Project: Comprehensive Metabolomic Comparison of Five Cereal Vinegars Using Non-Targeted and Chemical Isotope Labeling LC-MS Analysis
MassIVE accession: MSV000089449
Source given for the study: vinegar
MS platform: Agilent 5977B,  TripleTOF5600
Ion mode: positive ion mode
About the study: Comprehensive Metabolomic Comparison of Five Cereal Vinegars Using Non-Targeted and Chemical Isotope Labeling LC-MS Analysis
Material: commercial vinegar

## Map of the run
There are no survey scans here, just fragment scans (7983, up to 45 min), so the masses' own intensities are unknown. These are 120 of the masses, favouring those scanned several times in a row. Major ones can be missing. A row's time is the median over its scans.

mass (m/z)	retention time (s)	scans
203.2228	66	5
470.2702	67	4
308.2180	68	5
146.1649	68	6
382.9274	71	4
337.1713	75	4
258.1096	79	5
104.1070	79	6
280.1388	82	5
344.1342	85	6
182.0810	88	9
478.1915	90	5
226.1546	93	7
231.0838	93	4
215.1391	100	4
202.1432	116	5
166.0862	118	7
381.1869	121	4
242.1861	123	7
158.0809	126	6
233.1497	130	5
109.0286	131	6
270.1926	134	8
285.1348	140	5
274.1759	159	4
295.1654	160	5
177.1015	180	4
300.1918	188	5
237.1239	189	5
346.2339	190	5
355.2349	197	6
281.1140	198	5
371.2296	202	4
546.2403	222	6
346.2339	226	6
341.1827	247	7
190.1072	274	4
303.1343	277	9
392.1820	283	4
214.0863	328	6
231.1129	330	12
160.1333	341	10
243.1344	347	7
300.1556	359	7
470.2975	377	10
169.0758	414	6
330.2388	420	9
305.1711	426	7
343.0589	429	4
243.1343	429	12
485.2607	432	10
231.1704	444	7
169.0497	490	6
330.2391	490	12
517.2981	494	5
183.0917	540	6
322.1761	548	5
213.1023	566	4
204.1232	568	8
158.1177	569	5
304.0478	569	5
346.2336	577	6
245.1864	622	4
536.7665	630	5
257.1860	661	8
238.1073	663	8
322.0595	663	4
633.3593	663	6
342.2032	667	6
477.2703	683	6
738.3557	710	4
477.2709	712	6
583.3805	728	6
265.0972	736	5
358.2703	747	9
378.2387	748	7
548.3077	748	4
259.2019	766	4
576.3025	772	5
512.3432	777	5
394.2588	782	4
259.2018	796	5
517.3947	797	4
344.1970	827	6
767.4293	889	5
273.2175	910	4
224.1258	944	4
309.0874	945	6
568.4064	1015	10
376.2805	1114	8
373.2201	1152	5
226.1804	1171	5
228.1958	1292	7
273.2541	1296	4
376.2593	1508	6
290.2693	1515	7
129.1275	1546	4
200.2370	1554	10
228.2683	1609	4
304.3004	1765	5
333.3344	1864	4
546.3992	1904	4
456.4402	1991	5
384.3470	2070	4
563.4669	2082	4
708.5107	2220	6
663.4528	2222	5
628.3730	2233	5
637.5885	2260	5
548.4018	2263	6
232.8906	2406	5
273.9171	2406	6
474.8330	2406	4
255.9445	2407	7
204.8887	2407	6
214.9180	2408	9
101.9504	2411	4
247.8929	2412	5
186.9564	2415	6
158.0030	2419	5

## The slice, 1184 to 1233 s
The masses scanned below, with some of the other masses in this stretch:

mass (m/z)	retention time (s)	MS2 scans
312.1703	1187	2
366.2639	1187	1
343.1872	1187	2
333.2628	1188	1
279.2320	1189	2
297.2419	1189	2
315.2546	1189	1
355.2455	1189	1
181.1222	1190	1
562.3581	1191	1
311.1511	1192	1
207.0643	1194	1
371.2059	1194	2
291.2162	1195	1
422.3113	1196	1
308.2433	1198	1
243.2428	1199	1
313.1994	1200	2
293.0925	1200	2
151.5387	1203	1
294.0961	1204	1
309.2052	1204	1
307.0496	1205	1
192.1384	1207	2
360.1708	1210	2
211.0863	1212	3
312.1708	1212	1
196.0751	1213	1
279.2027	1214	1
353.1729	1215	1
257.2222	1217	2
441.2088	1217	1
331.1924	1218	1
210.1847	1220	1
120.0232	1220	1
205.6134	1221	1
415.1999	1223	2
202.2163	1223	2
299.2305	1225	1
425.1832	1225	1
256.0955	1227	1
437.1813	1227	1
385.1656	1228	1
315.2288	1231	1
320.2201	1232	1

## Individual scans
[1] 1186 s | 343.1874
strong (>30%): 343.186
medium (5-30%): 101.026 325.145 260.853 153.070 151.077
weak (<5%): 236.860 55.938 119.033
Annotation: Tentative composition C19H28NaO4+. A better scan would help confirm this.

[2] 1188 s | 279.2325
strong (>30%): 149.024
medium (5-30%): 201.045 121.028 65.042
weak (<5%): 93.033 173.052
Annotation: Ion formula C18H31O2+; adduct and structure open. A better scan would help confirm this. Much of the strong signal is not assigned to this ion.

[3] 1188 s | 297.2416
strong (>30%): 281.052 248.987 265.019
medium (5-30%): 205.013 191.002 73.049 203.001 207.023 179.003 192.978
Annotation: Likely siloxane background ion. Confidence 0.95.

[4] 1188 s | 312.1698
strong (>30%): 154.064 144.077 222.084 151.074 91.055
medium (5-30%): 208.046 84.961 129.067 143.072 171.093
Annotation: Tentative composition C18H22N3O2+. Confidence 0.59.
Peak assignments:
  171.093 C11H11N2+
  151.074 C7H9N3O+•
  144.077 C5H10N3O2+
  143.072 C10H9N+•
  129.067 C5H9N2O2+
  91.055 C7H7+

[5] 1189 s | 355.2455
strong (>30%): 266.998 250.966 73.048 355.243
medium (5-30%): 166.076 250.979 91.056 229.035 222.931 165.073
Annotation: Tentative composition C18H36NaO5+. Another ion of the same compound would help confirm this. Much of the strong signal is not assigned to this ion.

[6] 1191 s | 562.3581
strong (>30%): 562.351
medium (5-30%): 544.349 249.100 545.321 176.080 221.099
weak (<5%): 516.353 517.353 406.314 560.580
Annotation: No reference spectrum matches. No confident formula. Mass differences fit H2O to 544.349, CH2O2 to 516.353.

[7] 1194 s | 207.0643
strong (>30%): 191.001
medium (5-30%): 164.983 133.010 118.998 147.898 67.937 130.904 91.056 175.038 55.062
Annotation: Tentative composition C9H12NaO4+. The call may need more than this one scan. Much of the strong signal is not assigned to this ion.

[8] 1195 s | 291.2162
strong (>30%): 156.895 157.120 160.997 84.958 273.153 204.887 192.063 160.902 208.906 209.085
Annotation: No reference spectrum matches. No confident formula.

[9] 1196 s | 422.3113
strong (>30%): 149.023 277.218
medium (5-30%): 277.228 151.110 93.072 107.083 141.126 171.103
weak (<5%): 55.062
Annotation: A weak lead: MG 18:1;O3, C21H40O7, [M+NH4]+. Confidence 0.57.
Peak assignments:
  277.218 C18H29O2+
  171.103 C9H15O3+
  149.023 C8H5O3+
  141.126 C9H17O+

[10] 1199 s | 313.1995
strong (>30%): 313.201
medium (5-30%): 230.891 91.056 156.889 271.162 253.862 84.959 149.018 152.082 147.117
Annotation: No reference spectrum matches. No confident formula. Small ions: 152.082 C7H10N3O+, 147.117 C11H15+.

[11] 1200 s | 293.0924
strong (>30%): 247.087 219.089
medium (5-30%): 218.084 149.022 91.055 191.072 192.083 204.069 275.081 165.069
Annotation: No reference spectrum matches. No confident formula. Mass differences fit CH2O2 to 247.087. Small ions: 91.055 C7H7+. Commonly read as 91.055 (benzyl or tropylium), though other structures fit.

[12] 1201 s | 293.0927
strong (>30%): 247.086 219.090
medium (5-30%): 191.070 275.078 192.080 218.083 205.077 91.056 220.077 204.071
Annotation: Likely formula C17H12N2O3 ([M+H]+, ion C17H13N2O3+). Confidence 0.93.
Peak assignments:
  247.086 C16H11N2O+ (CH2O2 lost)
  220.077 C15H10NO+ (C2H3NO2 lost)
  218.083 C15H10N2+•
  205.077 C14H9N2+ (C3H4O3 lost)
  192.080 C14H10N+
Structure candidates for C17H12N2O3 [M+H]+, most likely first:
  0.34 O=C(O)Cc1c2ccccc2n2c1[nH]c(=O)c1ccccc12
  0.03 Cc1ccc(-c2nc(C(=O)O)cc3c2[nH]c2ccccc23)o1 (in silico)
  0.63 not listed

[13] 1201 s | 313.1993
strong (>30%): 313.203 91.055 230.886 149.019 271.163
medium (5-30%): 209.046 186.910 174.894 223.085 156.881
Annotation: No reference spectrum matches. No confident formula. Small ions: 91.055 C7H7+. Commonly read as 91.055 (benzyl or tropylium), though other structures fit.

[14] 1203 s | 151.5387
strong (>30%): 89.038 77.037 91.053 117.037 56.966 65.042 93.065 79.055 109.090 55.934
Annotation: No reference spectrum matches. No confident formula.

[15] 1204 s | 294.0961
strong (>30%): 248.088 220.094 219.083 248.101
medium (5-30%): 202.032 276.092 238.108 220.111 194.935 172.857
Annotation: Tentative composition C17H13N2O3+. The selected precursor is its M+1 isotope peak.

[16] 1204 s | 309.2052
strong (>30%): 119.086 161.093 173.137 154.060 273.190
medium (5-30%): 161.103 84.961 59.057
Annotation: Ion formula C18H29O4+; adduct and structure open. A better scan would help confirm this. Much of the strong signal is not assigned to this ion.

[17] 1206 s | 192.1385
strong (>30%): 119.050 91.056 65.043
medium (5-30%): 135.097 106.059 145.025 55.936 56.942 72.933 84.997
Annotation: Ion formula C12H18NO+; adduct and structure open. Much of the strong signal is not assigned to this ion.

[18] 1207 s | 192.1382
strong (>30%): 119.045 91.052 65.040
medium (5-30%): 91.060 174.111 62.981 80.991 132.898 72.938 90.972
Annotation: Ion formula C12H18NO+; adduct and structure open. Much of the strong signal is not assigned to this ion.

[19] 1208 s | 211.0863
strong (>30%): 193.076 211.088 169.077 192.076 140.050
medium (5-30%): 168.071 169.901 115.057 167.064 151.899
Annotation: Tentatively 1-acetyl beta carboline, CC(=O)c1nccc2c1[nH]c1ccccc12 or a related isomer (C13H10N2O, [M+H]+). Confidence 0.67.
Peak assignments:
  211.088 C13H11N2O+ (precursor)
  193.076 C13H9N2+ (H2O lost)
  169.077 C11H9N2+ (C2H2O lost)
  140.050 C10H6N+ (C3H5NO lost)
Structure candidates for C13H10N2O [M+H]+, most likely first:
  0.43 1-acetyl beta carboline, CC(=O)c1nccc2c1[nH]c1ccccc12
  0.57 not listed

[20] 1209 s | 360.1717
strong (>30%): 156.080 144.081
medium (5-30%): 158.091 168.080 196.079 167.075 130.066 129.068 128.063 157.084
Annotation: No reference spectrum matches. No confident formula. Small ions: 144.081 C10H10N+, 130.066 C9H8N+. Commonly read as 130.066 (indole methylene), though other structures fit.

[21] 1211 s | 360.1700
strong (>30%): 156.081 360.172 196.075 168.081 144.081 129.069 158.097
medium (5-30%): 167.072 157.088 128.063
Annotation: Likely formula C22H21N3O2 ([M+H]+, ion C22H22N3O2+). Confidence 0.97.
Peak assignments:
  360.172 C22H22N3O2+ (precursor)
  168.081 C12H10N+
  167.072 C12H9N+•
  158.097 C11H12N+
  157.088 C11H11N+•
  156.081 C11H10N+
  144.081 C10H10N+
  128.063 C10H8+•
Structure candidates for C22H21N3O2 [M+H]+, most likely first:
  0.10 Cc1ccc(N2CC(=O)N3C(Cc4c([nH]c5ccccc45)C3C)C2=O)cc1
  0.90 not listed

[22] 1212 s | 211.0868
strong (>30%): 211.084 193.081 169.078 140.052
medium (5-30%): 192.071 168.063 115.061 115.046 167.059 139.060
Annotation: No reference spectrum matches. No confident formula. Mass differences fit C2H2O to 169.078.

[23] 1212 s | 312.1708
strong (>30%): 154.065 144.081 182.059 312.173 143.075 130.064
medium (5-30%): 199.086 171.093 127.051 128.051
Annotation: Ion formula C18H22N3O2+; adduct and structure open. Confidence 1.00.
Peak assignments:
  312.173 C18H22N3O2+ (precursor)
  199.086 C12H11N2O+
  171.093 C11H11N2+
  154.065 C11H8N+
  144.081 C10H10N+
  130.064 C9H8N+
  127.051 C5H7N2O2+

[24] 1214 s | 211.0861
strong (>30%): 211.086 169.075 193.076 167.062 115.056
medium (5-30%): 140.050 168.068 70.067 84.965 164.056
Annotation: Ion formula C13H11N2O+; adduct and structure open. A better scan would help confirm this.

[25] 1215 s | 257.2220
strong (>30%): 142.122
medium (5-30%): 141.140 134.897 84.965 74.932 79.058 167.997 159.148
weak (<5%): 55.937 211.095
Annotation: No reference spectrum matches. Ranked ion formulas (unconfirmed): C14H29N2O2+, score 0.15. Small ions: 141.140 C8H17N2+.

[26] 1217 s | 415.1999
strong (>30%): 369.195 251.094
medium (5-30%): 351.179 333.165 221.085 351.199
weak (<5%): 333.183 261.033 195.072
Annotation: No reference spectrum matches. Ranked ion formulas (unconfirmed): C18H31N4O5S+, score 0.10. Mass differences fit CH2O2 to 369.195.

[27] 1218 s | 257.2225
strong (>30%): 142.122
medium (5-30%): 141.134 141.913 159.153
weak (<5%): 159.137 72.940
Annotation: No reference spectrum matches. Ranked ion formulas (unconfirmed): C14H29N2O2+, score 0.42.

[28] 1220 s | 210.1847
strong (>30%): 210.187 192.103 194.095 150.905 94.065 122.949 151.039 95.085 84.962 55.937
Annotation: Tentative composition C13H24NO+. The call may need more than this one scan. Much of the strong signal is not assigned to this ion.

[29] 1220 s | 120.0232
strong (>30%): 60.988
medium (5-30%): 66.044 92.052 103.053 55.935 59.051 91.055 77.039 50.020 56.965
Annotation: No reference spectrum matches. No confident formula.

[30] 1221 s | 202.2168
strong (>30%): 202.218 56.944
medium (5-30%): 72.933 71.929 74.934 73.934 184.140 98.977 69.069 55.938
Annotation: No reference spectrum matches. No confident formula.

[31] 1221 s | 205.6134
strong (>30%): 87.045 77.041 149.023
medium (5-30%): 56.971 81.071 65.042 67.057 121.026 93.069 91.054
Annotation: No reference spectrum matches. No confident formula.

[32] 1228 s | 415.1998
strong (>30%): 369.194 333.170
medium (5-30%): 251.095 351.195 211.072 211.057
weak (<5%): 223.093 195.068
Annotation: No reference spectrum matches. Ranked ion formulas (unconfirmed): C19H32N2O6P+, score 0.25. Mass differences fit CH2O2 to 369.194.

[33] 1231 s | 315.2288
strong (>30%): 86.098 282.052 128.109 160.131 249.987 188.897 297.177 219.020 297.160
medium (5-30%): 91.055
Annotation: Tentative composition C16H31N2O4+. A better scan would help confirm this. Much of the strong signal is not assigned to this ion.

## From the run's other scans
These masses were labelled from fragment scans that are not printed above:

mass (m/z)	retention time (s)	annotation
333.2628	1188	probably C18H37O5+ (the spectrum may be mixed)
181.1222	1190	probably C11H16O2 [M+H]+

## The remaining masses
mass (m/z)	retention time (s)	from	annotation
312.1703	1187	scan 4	tentatively C18H22N3O2+
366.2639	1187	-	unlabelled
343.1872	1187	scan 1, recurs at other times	tentatively C19H28NaO4+ (perhaps background, or a peak's tail)
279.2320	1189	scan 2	probably C18H31O2+ (the spectrum may be mixed)
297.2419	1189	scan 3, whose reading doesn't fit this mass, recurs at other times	unlabelled (perhaps background, or a peak's tail)
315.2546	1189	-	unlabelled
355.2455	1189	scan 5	tentatively C18H36NaO5+ (the spectrum may be mixed)
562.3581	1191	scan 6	unlabelled
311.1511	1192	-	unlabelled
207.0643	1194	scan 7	tentatively C9H12NaO4+ (the spectrum may be mixed)
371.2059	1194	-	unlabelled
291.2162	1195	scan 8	unlabelled
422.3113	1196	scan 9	tentatively MG 18:1;O3, C21H40O7 [M+NH4]+
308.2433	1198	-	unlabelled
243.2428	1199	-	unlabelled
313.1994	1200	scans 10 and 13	unlabelled
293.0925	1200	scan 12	probably C17H12N2O3 [M+H]+
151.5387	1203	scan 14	unlabelled
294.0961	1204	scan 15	perhaps an isotope peak of C17H13N2O3+
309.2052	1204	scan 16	probably C18H29O4+ (the spectrum may be mixed)
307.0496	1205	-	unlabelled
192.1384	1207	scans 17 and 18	probably C12H18NO+ (the spectrum may be mixed)
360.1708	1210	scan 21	probably C22H21N3O2 [M+H]+
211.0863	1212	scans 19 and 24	tentatively 1-acetyl beta carboline or an isomer, C13H10N2O [M+H]+
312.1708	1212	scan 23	C18H22N3O2+
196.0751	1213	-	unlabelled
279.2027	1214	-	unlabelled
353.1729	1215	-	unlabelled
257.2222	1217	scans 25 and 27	unlabelled
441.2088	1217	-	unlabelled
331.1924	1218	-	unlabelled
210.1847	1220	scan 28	tentatively C13H24NO+ (the spectrum may be mixed)
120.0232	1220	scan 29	unlabelled
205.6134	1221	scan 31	unlabelled
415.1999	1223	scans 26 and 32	unlabelled
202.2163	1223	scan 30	unlabelled
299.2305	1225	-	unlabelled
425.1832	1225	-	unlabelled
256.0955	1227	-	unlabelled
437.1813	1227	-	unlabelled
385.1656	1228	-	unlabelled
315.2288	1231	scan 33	tentatively C16H31N2O4+ (the spectrum may be mixed)
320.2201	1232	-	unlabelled